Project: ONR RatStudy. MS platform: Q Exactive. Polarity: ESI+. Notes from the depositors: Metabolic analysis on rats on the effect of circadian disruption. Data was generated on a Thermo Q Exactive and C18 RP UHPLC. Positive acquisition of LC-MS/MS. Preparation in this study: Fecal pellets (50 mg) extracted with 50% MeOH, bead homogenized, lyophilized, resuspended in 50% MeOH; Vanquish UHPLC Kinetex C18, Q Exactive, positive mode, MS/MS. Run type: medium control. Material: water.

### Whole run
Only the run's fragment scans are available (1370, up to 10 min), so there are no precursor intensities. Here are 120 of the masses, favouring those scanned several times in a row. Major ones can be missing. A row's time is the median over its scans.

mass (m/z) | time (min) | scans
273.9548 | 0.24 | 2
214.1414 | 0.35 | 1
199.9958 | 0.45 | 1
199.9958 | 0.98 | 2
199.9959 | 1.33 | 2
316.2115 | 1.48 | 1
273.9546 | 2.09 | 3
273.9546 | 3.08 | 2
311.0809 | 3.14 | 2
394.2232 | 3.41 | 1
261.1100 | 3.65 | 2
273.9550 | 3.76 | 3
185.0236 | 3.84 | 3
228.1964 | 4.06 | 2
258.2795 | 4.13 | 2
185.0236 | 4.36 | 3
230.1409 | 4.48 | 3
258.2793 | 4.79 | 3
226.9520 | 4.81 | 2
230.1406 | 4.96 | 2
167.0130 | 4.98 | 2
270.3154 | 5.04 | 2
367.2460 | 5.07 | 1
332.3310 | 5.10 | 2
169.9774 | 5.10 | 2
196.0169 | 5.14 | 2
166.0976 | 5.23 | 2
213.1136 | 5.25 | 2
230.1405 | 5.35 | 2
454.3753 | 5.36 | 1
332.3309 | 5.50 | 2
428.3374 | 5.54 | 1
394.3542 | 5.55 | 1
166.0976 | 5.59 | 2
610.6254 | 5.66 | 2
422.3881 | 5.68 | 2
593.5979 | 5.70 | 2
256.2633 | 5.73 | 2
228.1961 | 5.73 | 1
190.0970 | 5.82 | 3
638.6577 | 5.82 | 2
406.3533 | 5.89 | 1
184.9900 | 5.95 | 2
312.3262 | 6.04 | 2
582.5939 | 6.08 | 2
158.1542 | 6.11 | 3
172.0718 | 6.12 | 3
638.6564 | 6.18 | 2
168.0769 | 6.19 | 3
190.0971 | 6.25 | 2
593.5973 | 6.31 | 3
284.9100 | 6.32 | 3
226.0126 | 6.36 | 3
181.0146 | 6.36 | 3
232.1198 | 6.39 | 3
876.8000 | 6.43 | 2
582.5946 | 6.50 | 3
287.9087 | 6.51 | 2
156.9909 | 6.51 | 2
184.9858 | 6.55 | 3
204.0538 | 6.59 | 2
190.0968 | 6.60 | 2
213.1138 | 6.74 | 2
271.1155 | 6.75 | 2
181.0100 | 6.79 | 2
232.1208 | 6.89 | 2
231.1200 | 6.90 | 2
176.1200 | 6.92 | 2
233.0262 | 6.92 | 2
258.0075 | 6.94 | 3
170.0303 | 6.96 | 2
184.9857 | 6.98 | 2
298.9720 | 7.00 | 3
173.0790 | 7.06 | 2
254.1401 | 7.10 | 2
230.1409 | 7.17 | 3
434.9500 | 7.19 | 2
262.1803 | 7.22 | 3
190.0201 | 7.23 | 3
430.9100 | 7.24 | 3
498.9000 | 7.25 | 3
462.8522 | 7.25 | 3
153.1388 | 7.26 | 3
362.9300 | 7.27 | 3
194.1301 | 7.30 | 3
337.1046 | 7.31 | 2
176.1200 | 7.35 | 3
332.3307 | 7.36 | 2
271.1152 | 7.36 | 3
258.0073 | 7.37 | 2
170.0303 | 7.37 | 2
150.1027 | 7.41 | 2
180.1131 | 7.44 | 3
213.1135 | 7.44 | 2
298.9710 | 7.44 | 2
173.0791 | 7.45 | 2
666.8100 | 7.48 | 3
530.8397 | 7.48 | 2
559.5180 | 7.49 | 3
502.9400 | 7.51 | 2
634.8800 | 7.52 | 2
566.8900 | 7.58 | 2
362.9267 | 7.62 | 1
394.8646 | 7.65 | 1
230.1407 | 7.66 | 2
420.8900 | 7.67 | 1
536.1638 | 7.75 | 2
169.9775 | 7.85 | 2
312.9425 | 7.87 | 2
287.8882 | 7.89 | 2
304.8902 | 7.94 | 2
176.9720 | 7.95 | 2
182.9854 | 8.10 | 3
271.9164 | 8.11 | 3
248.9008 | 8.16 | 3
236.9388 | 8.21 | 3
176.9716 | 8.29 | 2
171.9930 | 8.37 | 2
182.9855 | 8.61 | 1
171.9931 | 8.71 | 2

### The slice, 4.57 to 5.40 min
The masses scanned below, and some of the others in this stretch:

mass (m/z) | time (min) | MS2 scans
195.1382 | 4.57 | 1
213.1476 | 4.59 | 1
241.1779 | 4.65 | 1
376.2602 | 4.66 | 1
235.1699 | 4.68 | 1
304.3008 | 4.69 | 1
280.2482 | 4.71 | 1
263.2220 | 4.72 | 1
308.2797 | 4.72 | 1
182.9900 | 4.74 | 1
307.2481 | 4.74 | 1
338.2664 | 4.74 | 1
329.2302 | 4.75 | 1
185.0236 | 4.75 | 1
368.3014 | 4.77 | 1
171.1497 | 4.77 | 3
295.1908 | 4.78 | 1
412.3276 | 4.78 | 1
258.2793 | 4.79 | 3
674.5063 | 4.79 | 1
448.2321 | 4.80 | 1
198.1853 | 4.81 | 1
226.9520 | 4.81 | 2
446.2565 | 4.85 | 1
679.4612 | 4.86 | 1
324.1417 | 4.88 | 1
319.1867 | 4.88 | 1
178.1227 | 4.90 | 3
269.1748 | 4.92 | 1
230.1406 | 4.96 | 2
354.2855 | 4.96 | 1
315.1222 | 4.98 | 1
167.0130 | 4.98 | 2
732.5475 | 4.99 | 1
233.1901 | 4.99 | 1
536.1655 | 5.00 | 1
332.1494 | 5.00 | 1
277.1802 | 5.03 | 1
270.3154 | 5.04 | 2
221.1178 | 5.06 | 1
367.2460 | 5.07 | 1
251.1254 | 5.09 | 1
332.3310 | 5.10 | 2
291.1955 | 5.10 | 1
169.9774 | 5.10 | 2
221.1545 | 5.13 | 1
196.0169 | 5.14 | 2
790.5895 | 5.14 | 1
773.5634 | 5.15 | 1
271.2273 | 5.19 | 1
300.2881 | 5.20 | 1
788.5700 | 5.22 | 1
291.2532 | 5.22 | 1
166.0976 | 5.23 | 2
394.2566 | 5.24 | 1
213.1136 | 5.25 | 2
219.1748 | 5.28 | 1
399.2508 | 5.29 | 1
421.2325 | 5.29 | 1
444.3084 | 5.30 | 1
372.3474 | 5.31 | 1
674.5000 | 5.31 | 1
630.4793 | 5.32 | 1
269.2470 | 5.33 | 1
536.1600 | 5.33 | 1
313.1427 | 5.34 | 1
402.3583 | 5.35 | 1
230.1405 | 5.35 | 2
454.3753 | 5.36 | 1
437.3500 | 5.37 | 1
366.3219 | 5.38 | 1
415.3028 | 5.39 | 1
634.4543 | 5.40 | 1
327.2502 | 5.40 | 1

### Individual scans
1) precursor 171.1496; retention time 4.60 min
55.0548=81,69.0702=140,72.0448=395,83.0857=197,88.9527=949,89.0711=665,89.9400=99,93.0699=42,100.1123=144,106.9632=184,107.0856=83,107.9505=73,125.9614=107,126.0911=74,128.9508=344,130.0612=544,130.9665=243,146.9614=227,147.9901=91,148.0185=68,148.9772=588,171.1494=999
Composition C9H19N2O+; not identified further. This scan alone may not settle the call. Much of the strong signal is not assigned to this ion.

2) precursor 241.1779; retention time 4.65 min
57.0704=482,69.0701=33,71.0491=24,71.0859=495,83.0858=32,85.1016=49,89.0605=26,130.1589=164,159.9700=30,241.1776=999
Low-mass fragments fit 130.1589 C8H20N+, 89.0605 C4H9O2+, 85.1016 C6H13+, 71.0859 C5H11+, 57.0704 C4H9+. No formula scored well. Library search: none.

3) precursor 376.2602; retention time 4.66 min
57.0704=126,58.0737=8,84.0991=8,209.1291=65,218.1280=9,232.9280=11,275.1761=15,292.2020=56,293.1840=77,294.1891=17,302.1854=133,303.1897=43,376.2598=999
Likely CC(C)(C)C(=O)Nc1cc(NC(=O)C(C)(C)C)cc(NC(=O)C(C)(C)C)c1 (C21H33N3O3, [M+H]+). Estimated probability 0.75. Class: Benzene and substituted derivatives.
Annotated peaks: 57.0704 = C4H9+ (*C(C)(C)C); 209.1291 = C11H17N2O2+ (C10H17NO lost); 218.1280 = C12H16N3O+ (C9H18O2 lost); 275.1761 = C16H23N2O2+ (*c1cc(NC(=O)C(C)(C)C)cc(NC(=O)C(C)(C)C)c1); 292.2020 = C16H26N3O2+ (*Nc1cc(NC(=O)C(C)(C)C)cc(NC(=O)C(C)(C)C)c1); 302.1854 = C17H24N3O2+ (C4H10O lost); 376.2598 = C21H34N3O3+ precursor
Ranked candidates for C21H33N3O3 [M+H]+: CC(C)(C)C(=O)Nc1cc(NC(=O)C(C)(C)C)cc(NC(=O)C(C)(C)C)c1 0.75; other 0.25

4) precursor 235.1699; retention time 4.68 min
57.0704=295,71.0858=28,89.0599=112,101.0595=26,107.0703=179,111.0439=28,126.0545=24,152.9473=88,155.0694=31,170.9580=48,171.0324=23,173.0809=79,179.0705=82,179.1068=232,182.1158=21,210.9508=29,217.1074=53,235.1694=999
Tentatively 3,5-Ditert-butyl-4-hydroxybenzaldehyde, CC(C)(C)c1cc(C=O)cc(C(C)(C)C)c1O or a related isomer (C15H22O2, [M+H]+). Estimated probability 0.60.
Annotated peaks: 57.0704 = C4H9+ (C11H14O2 lost); 71.0858 = C5H11+ (C10H12O2 lost); 101.0595 = C5H9O2+ (C10H14 lost); 111.0439 = C6H7O2+ (C9H16 lost); 179.1068 = C11H15O2+ (C4H8 lost); 235.1694 = C15H23O2+ precursor
Ranked candidates for C15H22O2 [M+H]+: 3,5-Ditert-butyl-4-hydroxybenzaldehyde, CC(C)(C)c1cc(C=O)cc(C(C)(C)C)c1O 0.39; 3,5-Di-tert-butylsalicylaldehyde, CC(C)(C)c1cc(C=O)c(O)c(C(C)(C)C)c1 0.18; other 0.43

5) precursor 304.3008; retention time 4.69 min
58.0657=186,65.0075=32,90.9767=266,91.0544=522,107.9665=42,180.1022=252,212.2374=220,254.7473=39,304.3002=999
Tentatively Benzododecinium, CCCCCCCCCCCC[N+](C)(C)Cc1ccccc1 or a related isomer (C21H38N, [M]+). Estimated probability 0.64. Class: Benzene and substituted derivatives.
Annotated peaks: 58.0657 = C3H8N+; 91.0544 = C7H7+; 212.2374 = C14H30N+ (C7H8 lost); 304.3002 = C21H38N+ precursor

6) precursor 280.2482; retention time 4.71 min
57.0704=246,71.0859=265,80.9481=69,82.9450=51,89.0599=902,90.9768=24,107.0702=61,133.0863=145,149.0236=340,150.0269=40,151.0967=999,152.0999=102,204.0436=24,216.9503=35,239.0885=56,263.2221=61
Ion C14H34NO4+, likely [M+NH4]+ of C14H30O4; structure open. Estimated probability 0.95. Class: Organooxygen compounds.
Annotated peaks: 57.0704 = C4H9+; 71.0859 = C5H11+; 107.0702 = C4H11O3+ (C10H23NO lost); 151.0967 = C6H15O4+ (C8H19N lost); 263.2221 = C14H31O4+ (NH3 lost)
Ranked candidates for C14H30O4 [M+NH4]+: 2-[2-(2-octoxyethoxy)ethoxy]ethanol, CCCCCCCCOCCOCCOCCO 0.27; 2-[2-(2-octan-2-yloxyethoxy)ethoxy]ethanol, CCCCCCC(C)OCCOCCOCCO 0.07; 2-[2-(2-octan-3-yloxyethoxy)ethoxy]ethanol, CCCCCC(CC)OCCOCCOCCO 0.05; other 0.61

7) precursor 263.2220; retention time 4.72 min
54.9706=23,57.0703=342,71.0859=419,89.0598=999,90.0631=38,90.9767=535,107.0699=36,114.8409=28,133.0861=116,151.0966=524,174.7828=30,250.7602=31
Comes out with scan 6, and together they fit one molecule, C14H30O4, as [M+NH4]+ there and [M+H]+ here. Tentatively 2-[2-(2-octoxyethoxy)ethoxy]ethanol, CCCCCCCCOCCOCCOCCO (C14H30O4, [M+H]+). Estimated probability 0.68. Class: Organooxygen compounds.
Annotated peaks: 57.0703 = C4H9+; 71.0859 = C5H11+ (C9H20O4 lost); 151.0966 = C6H15O4+ (C8H16 lost)
Ranked candidates for C14H30O4 [M+H]+: 2-[2-(2-octoxyethoxy)ethoxy]ethanol, CCCCCCCCOCCOCCOCCO 0.68; 2-[2-[2-(2-ethylhexoxy)ethoxy]ethoxy]ethanol, CCCCC(CC)COCCOCCOCCO 0.04; other 0.28

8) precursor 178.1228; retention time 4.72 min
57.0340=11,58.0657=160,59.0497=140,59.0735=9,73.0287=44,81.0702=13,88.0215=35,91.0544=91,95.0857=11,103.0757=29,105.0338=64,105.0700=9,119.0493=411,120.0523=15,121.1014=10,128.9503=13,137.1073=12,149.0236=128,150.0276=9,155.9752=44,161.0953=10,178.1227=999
Tentatively trimethyl(phenacyl)azanium, C[N+](C)(C)CC(=O)c1ccccc1 (C11H16NO, [M]+). Estimated probability 0.60.
Annotated peaks: 58.0657 = C3H8N+ (C8H8O lost); 59.0497 = C3H7O+ (C8H9N lost); 91.0544 = C7H7+ (C4H9NO lost); 105.0338 = C7H5O+ (C4H11N lost); 119.0493 = C8H7O+ (C3H9N lost); 178.1227 = C11H16NO+ precursor
Ranked candidates for C11H16NO [M]+: trimethyl(phenacyl)azanium, C[N+](C)(C)CC(=O)c1ccccc1 0.60; other 0.40

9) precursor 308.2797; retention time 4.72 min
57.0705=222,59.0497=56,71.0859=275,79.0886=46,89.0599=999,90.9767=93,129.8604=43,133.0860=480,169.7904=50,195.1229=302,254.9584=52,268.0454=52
Best ion formula, uncertain: C16H38NO4+. The call may need more than this one scan. Estimated probability 0.72.
Annotated peaks: 57.0705 = C4H9+; 59.0497 = C3H7O+; 71.0859 = C5H11+
Ranked candidates for C16H34O4 [M+NH4]+: 2-[2-(2-decoxyethoxy)ethoxy]ethanol, CCCCCCCCCCOCCOCCOCCO 0.17; other 0.83

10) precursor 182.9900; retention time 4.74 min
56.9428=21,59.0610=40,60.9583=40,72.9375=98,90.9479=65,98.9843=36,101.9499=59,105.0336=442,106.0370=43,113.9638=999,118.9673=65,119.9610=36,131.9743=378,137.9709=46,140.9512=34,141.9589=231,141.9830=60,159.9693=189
Reads as inorganic or metal-containing ion. Estimated probability 0.80.

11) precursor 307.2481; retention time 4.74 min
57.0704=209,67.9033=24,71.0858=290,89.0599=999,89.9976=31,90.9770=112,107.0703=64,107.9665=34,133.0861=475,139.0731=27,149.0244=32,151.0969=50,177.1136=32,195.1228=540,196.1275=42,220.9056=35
Likely CCCCCCCCOCCOCCOCCOCCO (C16H34O5, [M+H]+). Estimated probability 0.82. Class: Organooxygen compounds.
Annotated peaks: 57.0704 = C4H9+ (*CCCC); 71.0858 = C5H11+ (*CCCCC); 89.0599 = C4H9O2+ (*CCOCCO); 107.0703 = C4H11O3+ (*OCCOCCO); 133.0861 = C6H13O3+ (*CCOCCOCCO); 151.0969 = C6H15O4+ (*OCCOCCOCCO); 195.1228 = C8H19O5+ (*OCCOCCOCCOCCO)
Ranked candidates for C16H34O5 [M+H]+: CCCCCCCCOCCOCCOCCOCCO 0.82; other 0.18

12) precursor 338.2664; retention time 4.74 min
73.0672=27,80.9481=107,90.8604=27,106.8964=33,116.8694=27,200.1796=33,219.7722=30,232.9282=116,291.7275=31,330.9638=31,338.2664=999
Best ion formula, uncertain: C18H37NNaO3+. Another ion of the same compound would help confirm this.

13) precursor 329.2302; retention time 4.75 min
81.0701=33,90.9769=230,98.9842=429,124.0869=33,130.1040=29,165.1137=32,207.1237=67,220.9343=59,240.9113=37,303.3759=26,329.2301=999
Comes out with scan 11, and together they fit one molecule, C16H34O5, as [M+H]+ there and [M+Na]+ here. The ion is then C16H34NaO5+.

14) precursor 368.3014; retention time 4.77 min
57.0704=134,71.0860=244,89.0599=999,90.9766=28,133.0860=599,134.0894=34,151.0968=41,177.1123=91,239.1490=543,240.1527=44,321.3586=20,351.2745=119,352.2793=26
Likely 3,6,9,12,15-Pentaoxatricosan-1-ol, CCCCCCCCOCCOCCOCCOCCOCCO (C18H38O6, [M+NH4]+). Estimated probability 0.71. Class: Organooxygen compounds.
Annotated peaks: 57.0704 = C4H9+ (*CCCC); 71.0860 = C5H11+ (*CCCCC); 89.0599 = C4H9O2+ (*CCOCCO); 133.0860 = C6H13O3+ (*CCOCCOCCO); 151.0968 = C6H15O4+ (*OCCOCCOCCO); 177.1123 = C8H17O4+ (*CCOCCOCCOCCO); 239.1490 = C10H23O6+ (*OCCOCCOCCOCCOCCO); 351.2745 = C18H39O6+ (NH3 lost)
Ranked candidates for C18H38O6 [M+NH4]+: 3,6,9,12,15-Pentaoxatricosan-1-ol, CCCCCCCCOCCOCCOCCOCCOCCO 0.71; other 0.29

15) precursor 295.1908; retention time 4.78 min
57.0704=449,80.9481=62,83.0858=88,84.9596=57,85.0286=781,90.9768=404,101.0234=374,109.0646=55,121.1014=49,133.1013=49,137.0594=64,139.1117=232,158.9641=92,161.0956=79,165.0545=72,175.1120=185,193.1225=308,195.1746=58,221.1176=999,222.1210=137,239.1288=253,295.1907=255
Ion C17H27O4+, likely [M+H]+ of C17H26O4; structure open. Estimated probability 0.86.
Annotated peaks: 57.0704 = C4H9+; 83.0858 = C6H11+; 85.0286 = C4H5O2+; 101.0234 = C4H5O3+ (C13H22O lost); 109.0646 = C7H9O+ (C10H18O3 lost); 121.1014 = C9H13+ (C8H14O4 lost); 133.1013 = C10H13+ (C7H14O4 lost); 137.0594 = C8H9O2+ (C9H18O2 lost); 139.1117 = C9H15O+ (C8H12O3 lost); 161.0956 = C11H13O+ (C6H14O3 lost); 165.0545 = C9H9O3+ (C8H18O lost); 175.1120 = C12H15O+ (C5H12O3 lost); 193.1225 = C12H17O2+ (C5H10O2 lost); 195.1746 = C13H23O+ (C4H4O3 lost); 221.1176 = C13H17O3+ (C4H10O lost); 239.1288 = C13H19O4+ (C4H8 lost); 295.1907 = C17H27O4+ precursor

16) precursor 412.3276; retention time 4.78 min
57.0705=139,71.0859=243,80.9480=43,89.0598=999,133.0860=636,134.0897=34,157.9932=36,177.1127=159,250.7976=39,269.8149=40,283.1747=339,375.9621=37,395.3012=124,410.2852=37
Ion C20H46NO7+, likely [M+NH4]+ of C20H42O7; structure open. Estimated probability 0.96. Class: Organooxygen compounds.
Annotated peaks: 57.0705 = C4H9+; 71.0859 = C5H11+; 89.0598 = C4H9O2+; 133.0860 = C6H13O3+; 177.1127 = C8H17O4+; 283.1747 = C12H27O7+ (C8H19N lost); 395.3012 = C20H43O7+ (NH3 lost)
Ranked candidates for C20H42O7 [M+NH4]+: CCCCCCCCOCCOCCOCCOCCOCCOCCO 0.47; CCCCC(CC)COCCOCCOCCOCCOCCOCCO 0.04; other 0.49

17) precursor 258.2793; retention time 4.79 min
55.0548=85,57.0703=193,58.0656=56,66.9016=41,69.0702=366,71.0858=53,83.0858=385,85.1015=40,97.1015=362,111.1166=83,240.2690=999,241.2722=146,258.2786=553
Level 3: related to the [M+H]+ ion of 1-desoxymethylsphinganine (m17:0), CCCCCCCCCCCCCCCC(O)CN, with -CH2 (-14.0157 Da). Likely C16H35NO, observed as [M+H]+. Probably one CH2 fewer (demethylated form or lower homolog); the site is not known.
Annotated peaks: 55.0548 = C4H7+; 57.0703 = C4H9+; 69.0702 = C5H9+; 71.0858 = C5H11+ (C11H25NO lost); 83.0858 = C6H11+; 85.1015 = C6H13+ (C10H23NO lost); 97.1015 = C7H13+; 111.1166 = C8H15+; 240.2690 = C16H34N+ (H2O lost); 258.2786 = C16H36NO+ precursor

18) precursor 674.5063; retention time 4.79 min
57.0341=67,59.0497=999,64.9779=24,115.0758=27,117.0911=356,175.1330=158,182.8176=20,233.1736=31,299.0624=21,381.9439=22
Best structure, with high confidence: PPG (11), CC(O)COC(C)COC(C)COC(C)COC(C)COC(C)COC(C)COC(C)COC(C)COC(C)COC(C)CO (C33H68O12, [M+NH4]+). Estimated probability 0.94. Class: Organooxygen compounds.
Annotated peaks: 57.0341 = C3H5O+; 59.0497 = C3H7O+; 117.0911 = C6H13O2+; 175.1330 = C9H19O3+
Ranked candidates for C33H68O12 [M+NH4]+: PPG (11), CC(O)COC(C)COC(C)COC(C)COC(C)COC(C)COC(C)COC(C)COC(C)COC(C)COC(C)CO 0.94; other 0.06

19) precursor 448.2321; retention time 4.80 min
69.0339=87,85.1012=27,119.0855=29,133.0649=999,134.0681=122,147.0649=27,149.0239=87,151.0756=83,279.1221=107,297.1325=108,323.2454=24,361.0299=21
Ion C24H34NO7+, likely [M+NH4]+ of C24H30O7; structure open. Estimated probability 0.87.
Annotated peaks: 69.0339 = C4H5O+; 133.0649 = C9H9O+; 149.0239 = C8H5O3+; 151.0756 = C9H11O2+; 279.1221 = C15H19O5+ (C9H15NO2 lost); 297.1325 = C15H21O6+ (C9H13NO lost)

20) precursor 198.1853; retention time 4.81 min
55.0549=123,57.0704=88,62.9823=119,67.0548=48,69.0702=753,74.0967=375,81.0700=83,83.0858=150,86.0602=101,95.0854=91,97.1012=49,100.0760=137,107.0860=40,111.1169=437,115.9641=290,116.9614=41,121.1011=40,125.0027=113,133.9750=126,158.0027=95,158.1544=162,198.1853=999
Composition C12H24NO+; not identified further. Estimated probability 0.97.
Annotated peaks: 55.0549 = C4H7+ (C8H17NO lost); 57.0704 = C4H9+ (C8H15NO lost); 67.0548 = C5H7+ (C7H17NO lost); 69.0702 = C5H9+ (C7H15NO lost); 74.0967 = C4H12N+ (C8H12O lost); 81.0700 = C6H9+ (C6H15NO lost); 83.0858 = C6H11+ (C6H13NO lost); 86.0602 = C4H8NO+ (C8H16 lost); 95.0854 = C7H11+ (C5H13NO lost); 97.1012 = C7H13+ (C5H11NO lost); 100.0760 = C5H10NO+ (C7H14 lost); 107.0860 = C8H11+; 111.1169 = C8H15+ (C4H9NO lost); 121.1011 = C9H13+; 158.1544 = C9H20NO+ (C3H4 lost); 198.1853 = C12H24NO+ precursor

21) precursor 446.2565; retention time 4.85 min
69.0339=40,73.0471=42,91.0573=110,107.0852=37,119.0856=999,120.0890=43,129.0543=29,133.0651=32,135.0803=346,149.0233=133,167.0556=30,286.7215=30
Ion C25H36NO6+, likely [M+NH4]+ of C25H32O6; structure open. This scan alone may not settle the call. Estimated probability 0.72.
Annotated peaks: 119.0856 = C9H11+; 135.0803 = C9H11O+; 149.0233 = C8H5O3+
Ranked candidates for C25H32O6 [M+NH4]+: Cc1ccc(C2OC(C(O)CO)C3OC(c4ccc(C)c(C)c4)OC(C)C3O2)cc1C 0.10; Cc1ccc(C2OC3COC(c4ccc(C(C)C)cc4)OC3C(C(O)CO)O2)cc1C 0.07; Cc1ccc(C2OCC3OC(c4ccc(C(C)C)cc4)OC(C(O)CO)C3O2)cc1C 0.04; other 0.79

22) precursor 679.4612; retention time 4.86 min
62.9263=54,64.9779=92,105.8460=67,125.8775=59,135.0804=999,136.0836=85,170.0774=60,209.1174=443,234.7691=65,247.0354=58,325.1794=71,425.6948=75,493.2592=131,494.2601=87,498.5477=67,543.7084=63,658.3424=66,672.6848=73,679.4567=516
Appears at about the same time as scan 18, and together they fit one molecule, C33H68O12, as [M+NH4]+ there and [M+Na]+ here. Likely PPG (11), CC(O)COC(C)COC(C)COC(C)COC(C)COC(C)COC(C)COC(C)COC(C)COC(C)COC(C)CO (C33H68O12, [M+Na]+). Estimated probability 0.87. Class: Organooxygen compounds. Another ion of the same compound would help confirm this.
Annotated peaks: 135.0804 = C9H11O+; 209.1174 = C12H17O3+; 679.4567 = C33H68NaO12+ precursor

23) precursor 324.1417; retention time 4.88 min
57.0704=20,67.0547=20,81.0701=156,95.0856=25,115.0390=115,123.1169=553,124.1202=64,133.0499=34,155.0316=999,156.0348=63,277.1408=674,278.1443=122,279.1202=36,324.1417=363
Ion C14H23NNaO6+, likely [M+Na]+ of C14H23NO6; structure open. Estimated probability 0.97.
Annotated peaks: 81.0701 = C6H9+; 115.0390 = C5H7O3+; 123.1169 = C9H15+; 155.0316 = C5H8NaO4+ (C9H15NO2 lost); 324.1417 = C14H23NNaO6+ precursor

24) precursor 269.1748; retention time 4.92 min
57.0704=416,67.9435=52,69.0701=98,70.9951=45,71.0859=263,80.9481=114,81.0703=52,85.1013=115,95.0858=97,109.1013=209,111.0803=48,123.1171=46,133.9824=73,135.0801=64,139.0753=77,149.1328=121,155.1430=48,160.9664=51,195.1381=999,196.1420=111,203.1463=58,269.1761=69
Composition C15H25O4+; not identified further. Estimated probability 0.93.
Annotated peaks: 57.0704 = C4H9+; 69.0701 = C5H9+; 71.0859 = C5H11+ (C10H14O4 lost); 81.0703 = C6H9+ (C9H16O4 lost); 85.1013 = C6H13+ (C9H12O4 lost); 95.0858 = C7H11+ (C8H14O4 lost); 109.1013 = C8H13+ (C7H12O4 lost); 111.0803 = C7H11O+ (C8H14O3 lost); 123.1171 = C9H15+ (C6H10O4 lost); 135.0801 = C9H11O+ (C6H14O3 lost); 139.0753 = C8H11O2+ (C7H14O2 lost); 149.1328 = C11H17+ (C4H8O4 lost); 155.1430 = C10H19O+ (C5H6O3 lost); 195.1381 = C12H19O2+ (C3H6O2 lost); 269.1761 = C15H25O4+ precursor

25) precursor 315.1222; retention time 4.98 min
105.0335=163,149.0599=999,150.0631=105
Tentatively Diethylene glycol dibenzoate, O=C(OCCOCCOC(=O)c1ccccc1)c1ccccc1 (C18H18O5, [M+H]+). Estimated probability 0.60.
Annotated peaks: 105.0335 = C7H5O+; 149.0599 = C9H9O2+ (C9H10O3 lost)
Ranked candidates for C18H18O5 [M+H]+: Diethylene glycol dibenzoate, O=C(OCCOCCOC(=O)c1ccccc1)c1ccccc1 0.60; other 0.40

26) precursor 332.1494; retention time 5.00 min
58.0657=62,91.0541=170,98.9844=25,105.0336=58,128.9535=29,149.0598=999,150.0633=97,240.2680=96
Comes out with scan 25, and the two masses fit one molecule, C18H18O5, as [M+H]+ there and [M+NH4]+ here. So this ion is probably C18H22NO5+.
Annotated peaks: 91.0541 = C7H7+; 105.0336 = C7H5O+; 149.0598 = C9H9O2+ (C9H13NO3 lost)
Ranked candidates for C18H18O5 [M+NH4]+: Diethylene glycol dibenzoate, O=C(OCCOCCOC(=O)c1ccccc1)c1ccccc1 0.32; 2-phenyl-2-[(2-phenyl-1,3-dioxolan-2-yl)oxy]-1,3-dioxolane, c1ccc(C2(OC3(c4ccccc4)OCCO3)OCCO2)cc1 0.04; other 0.64

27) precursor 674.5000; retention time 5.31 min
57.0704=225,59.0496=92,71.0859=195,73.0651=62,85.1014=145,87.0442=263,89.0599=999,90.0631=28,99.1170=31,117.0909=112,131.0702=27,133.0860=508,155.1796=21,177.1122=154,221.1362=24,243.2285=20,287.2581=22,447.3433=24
Low-mass fragments fit 89.0599 C4H9O2+, 87.0442 C4H7O2+, 85.1014 C6H13+, 73.0651 C4H9O+, 71.0859 C5H11+, 59.0496 C3H7O+, 57.0704 C4H9+. Commonly read as 89.0599 (polyethylene glycol unit), though other structures fit. No formula scored well. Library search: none.

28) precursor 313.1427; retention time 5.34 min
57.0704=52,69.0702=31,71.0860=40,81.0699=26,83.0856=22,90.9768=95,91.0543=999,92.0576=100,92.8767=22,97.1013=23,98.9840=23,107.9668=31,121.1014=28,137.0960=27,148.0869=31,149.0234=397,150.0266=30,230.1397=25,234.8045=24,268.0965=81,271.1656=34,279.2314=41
[M+H]+ of C19H20O4; probably Benzyl butyl phthalate, CCCCOC(=O)c1ccccc1C(=O)OCc1ccccc1 or a near isomer. Estimated probability 0.90. Class: Benzene and substituted derivatives.
Annotated peaks: 57.0704 = C4H9+; 71.0860 = C5H11+; 91.0543 = C7H7+; 149.0234 = C8H5O3+ (C11H16O lost)

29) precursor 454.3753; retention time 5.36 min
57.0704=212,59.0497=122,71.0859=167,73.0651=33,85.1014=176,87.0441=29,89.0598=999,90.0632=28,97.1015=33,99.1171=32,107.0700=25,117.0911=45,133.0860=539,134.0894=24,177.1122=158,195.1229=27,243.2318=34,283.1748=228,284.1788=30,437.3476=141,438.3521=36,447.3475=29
Tentatively CCCCCCCCCCCOCCOCCOCCOCCOCCOCCO or a related isomer (C23H48O7, [M+NH4]+). Estimated probability 0.67. Class: Organooxygen compounds.
Annotated peaks: 57.0704 = C4H9+; 59.0497 = C3H7O+; 71.0859 = C5H11+; 85.1014 = C6H13+; 89.0598 = C4H9O2+; 117.0911 = C6H13O2+; 133.0860 = C6H13O3+; 177.1122 = C8H17O4+; 283.1748 = C12H27O7+ (C11H25N lost); 437.3476 = C23H49O7+ (NH3 lost)

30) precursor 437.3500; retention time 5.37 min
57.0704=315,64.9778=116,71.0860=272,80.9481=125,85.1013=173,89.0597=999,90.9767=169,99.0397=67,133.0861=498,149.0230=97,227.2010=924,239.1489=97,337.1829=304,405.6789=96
Comes out with scan 29, and the two masses fit one molecule, C23H48O7, as [M+NH4]+ there and [M+H]+ here. That would make the ion C23H49O7+.
Annotated peaks: 57.0704 = C4H9+; 71.0860 = C5H11+; 85.1013 = C6H13+; 89.0597 = C4H9O2+; 133.0861 = C6H13O3+; 227.2010 = C14H27O2+; 239.1489 = C10H23O6+ (C13H26O lost)
Ranked candidates for C23H48O7 [M+H]+: CCCCCCCCCCCOCCOCCOCCOCCOCCOCCO 0.38; other 0.62

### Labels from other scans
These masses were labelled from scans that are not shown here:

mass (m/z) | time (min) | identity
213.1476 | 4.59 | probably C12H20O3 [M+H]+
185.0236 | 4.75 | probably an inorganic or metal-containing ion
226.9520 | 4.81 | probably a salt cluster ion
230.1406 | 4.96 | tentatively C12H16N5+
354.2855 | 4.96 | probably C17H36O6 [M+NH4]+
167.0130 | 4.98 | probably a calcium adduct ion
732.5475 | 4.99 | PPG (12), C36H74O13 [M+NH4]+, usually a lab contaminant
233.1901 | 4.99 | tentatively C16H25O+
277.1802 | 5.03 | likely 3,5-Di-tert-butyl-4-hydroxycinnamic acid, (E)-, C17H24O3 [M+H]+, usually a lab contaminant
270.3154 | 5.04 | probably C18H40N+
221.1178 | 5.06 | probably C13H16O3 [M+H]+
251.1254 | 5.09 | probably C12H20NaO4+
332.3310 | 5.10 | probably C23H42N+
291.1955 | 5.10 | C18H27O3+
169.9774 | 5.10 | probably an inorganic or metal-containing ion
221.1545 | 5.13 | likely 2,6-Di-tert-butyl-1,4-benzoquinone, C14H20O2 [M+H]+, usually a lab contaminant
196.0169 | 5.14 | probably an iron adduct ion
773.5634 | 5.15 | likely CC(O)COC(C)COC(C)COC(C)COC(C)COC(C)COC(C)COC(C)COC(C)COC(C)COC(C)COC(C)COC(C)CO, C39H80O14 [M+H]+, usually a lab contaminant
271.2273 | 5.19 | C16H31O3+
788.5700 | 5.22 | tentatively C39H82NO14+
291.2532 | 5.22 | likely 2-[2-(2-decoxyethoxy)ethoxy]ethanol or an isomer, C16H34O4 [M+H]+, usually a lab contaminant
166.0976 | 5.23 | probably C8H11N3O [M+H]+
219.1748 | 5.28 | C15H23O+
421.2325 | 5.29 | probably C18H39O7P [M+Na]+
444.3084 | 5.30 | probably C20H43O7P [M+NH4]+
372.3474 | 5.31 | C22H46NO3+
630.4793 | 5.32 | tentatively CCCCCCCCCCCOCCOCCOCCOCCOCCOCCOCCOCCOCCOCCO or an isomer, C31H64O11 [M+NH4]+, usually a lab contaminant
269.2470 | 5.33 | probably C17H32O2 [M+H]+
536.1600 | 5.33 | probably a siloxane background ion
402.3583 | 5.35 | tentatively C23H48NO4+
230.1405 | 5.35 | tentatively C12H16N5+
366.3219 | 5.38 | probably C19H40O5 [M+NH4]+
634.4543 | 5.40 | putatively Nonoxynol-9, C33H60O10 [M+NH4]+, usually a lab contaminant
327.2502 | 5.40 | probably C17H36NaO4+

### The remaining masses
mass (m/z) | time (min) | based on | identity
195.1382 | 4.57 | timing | probably [M+H-H2O]+ of the molecule that gives 213.1476 (C12H20O3)
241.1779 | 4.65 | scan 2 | unlabelled
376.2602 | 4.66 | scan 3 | likely CC(C)(C)C(=O)Nc1cc(NC(=O)C(C)(C)C)cc(NC(=O)C(C)(C)C)c1, C21H33N3O3 [M+H]+, usually a lab contaminant
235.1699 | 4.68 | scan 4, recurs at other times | tentatively 3,5-Ditert-butyl-4-hydroxybenzaldehyde or an isomer, C15H22O2 [M+H]+, usually a lab contaminant (perhaps background, or a peak's tail)
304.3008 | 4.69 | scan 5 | tentatively Benzododecinium or an isomer, C21H38N [M]+, usually a lab contaminant
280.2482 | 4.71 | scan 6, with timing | probably [M+NH4]+ of the molecule that gives 263.2220 (tentatively 2-[2-(2-octoxyethoxy)ethoxy]ethanol), usually a lab contaminant
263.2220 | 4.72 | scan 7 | tentatively 2-[2-(2-octoxyethoxy)ethoxy]ethanol, C14H30O4 [M+H]+, usually a lab contaminant
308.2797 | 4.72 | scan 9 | tentatively C16H38NO4+
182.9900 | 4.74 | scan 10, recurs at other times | probably an inorganic or metal-containing ion (perhaps background, or a peak's tail)
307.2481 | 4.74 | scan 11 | likely CCCCCCCCOCCOCCOCCOCCO, C16H34O5 [M+H]+, usually a lab contaminant
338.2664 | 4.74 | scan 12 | tentatively C18H37NNaO3+
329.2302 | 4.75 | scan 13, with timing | probably [M+Na]+ of the molecule that gives 307.2481 (likely CCCCCCCCOCCOCCOCCOCCO), usually a lab contaminant
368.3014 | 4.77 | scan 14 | likely 3,6,9,12,15-Pentaoxatricosan-1-ol, C18H38O6 [M+NH4]+, usually a lab contaminant
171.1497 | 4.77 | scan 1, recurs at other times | probably C9H19N2O+ (the spectrum may be mixed) (perhaps background, or a peak's tail)
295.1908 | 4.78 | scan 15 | probably C17H26O4 [M+H]+
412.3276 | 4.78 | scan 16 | probably C20H42O7 [M+NH4]+
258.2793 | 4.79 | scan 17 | probably C16H35NO [M+H]+
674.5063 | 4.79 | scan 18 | PPG (11), C33H68O12 [M+NH4]+, usually a lab contaminant
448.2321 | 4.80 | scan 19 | probably C24H30O7 [M+NH4]+
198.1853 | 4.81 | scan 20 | C12H24NO+
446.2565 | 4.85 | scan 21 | probably C25H32O6 [M+NH4]+
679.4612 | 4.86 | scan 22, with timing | probably [M+Na]+ of the molecule that gives 674.5063 (PPG (11)), usually a lab contaminant
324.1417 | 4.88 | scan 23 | probably C14H23NO6 [M+Na]+
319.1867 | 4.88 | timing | probably [M+NH4]+ of the molecule that gives 324.1417 (C14H23NO6)
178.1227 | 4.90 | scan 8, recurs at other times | tentatively trimethyl(phenacyl)azanium, C11H16NO [M]+ (perhaps background, or a peak's tail)
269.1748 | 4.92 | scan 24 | C15H25O4+
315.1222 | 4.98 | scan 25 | tentatively Diethylene glycol dibenzoate, C18H18O5 [M+H]+, usually a lab contaminant
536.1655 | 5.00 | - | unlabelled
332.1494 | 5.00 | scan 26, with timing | probably [M+NH4]+ of the molecule that gives 315.1222 (tentatively Diethylene glycol dibenzoate), usually a lab contaminant
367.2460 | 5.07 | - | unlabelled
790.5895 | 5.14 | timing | probably [M+NH4]+ of the molecule that gives 773.5634 (C39H80O14), usually a lab contaminant
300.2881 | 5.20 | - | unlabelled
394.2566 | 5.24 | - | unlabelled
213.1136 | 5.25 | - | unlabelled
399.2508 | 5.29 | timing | probably [M+H]+ of the molecule that gives 421.2325 (C18H39O7P)
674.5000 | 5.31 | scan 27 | unlabelled
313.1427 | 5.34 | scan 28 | likely Benzyl butyl phthalate or an isomer, C19H20O4 [M+H]+, usually a lab contaminant
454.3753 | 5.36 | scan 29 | tentatively CCCCCCCCCCCOCCOCCOCCOCCOCCOCCO or an isomer, C23H48O7 [M+NH4]+, usually a lab contaminant
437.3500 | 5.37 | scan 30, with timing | probably [M+H]+ of the molecule that gives 454.3753 (tentatively CCCCCCCCCCCOCCOCCOCCOCCOCCOCCO or an isomer), usually a lab contaminant
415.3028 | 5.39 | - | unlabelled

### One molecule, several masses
- At 4.59 min, 2 masses probably come from one molecule, C12H20O3: 213.1476 [M+H]+ and 195.1382 [M+H-H2O]+.
- At 4.72 min, 2 masses probably come from one molecule, tentatively 2-[2-(2-octoxyethoxy)ethoxy]ethanol (C14H30O4), usually a lab contaminant: 263.2220 [M+H]+ and 280.2482 [M+NH4]+.
- At 4.74 min, 2 masses probably come from one molecule, likely CCCCCCCCOCCOCCOCCOCCO (C16H34O5), usually a lab contaminant: 307.2481 [M+H]+ and 329.2302 [M+Na]+.
- At 4.79 min, 2 masses probably come from one molecule, PPG (11) (C33H68O12), usually a lab contaminant: 674.5063 [M+NH4]+ and 679.4612 [M+Na]+.
- At 4.88 min, 2 masses probably come from one molecule, C14H23NO6: 324.1417 [M+Na]+ and 319.1867 [M+NH4]+.
- At 4.98 min, 2 masses probably come from one molecule, tentatively Diethylene glycol dibenzoate (C18H18O5), usually a lab contaminant: 315.1222 [M+H]+ and 332.1494 [M+NH4]+.
- At 5.15 min, 2 masses probably come from one molecule, likely CC(O)COC(C)COC(C)COC(C)COC(C)COC(C)COC(C)COC(C)COC(C)COC(C)COC(C)COC(C)COC(C)CO (C39H80O14), usually a lab contaminant: 773.5634 [M+H]+ and 790.5895 [M+NH4]+.
- At 5.29 min, 2 masses probably come from one molecule, C18H39O7P: 421.2325 [M+Na]+ and 399.2508 [M+H]+.
- At 5.36 min, 2 masses probably come from one molecule, tentatively CCCCCCCCCCCOCCOCCOCCOCCOCCOCCO or an isomer (C23H48O7), usually a lab contaminant: 454.3753 [M+NH4]+ and 437.3500 [M+H]+.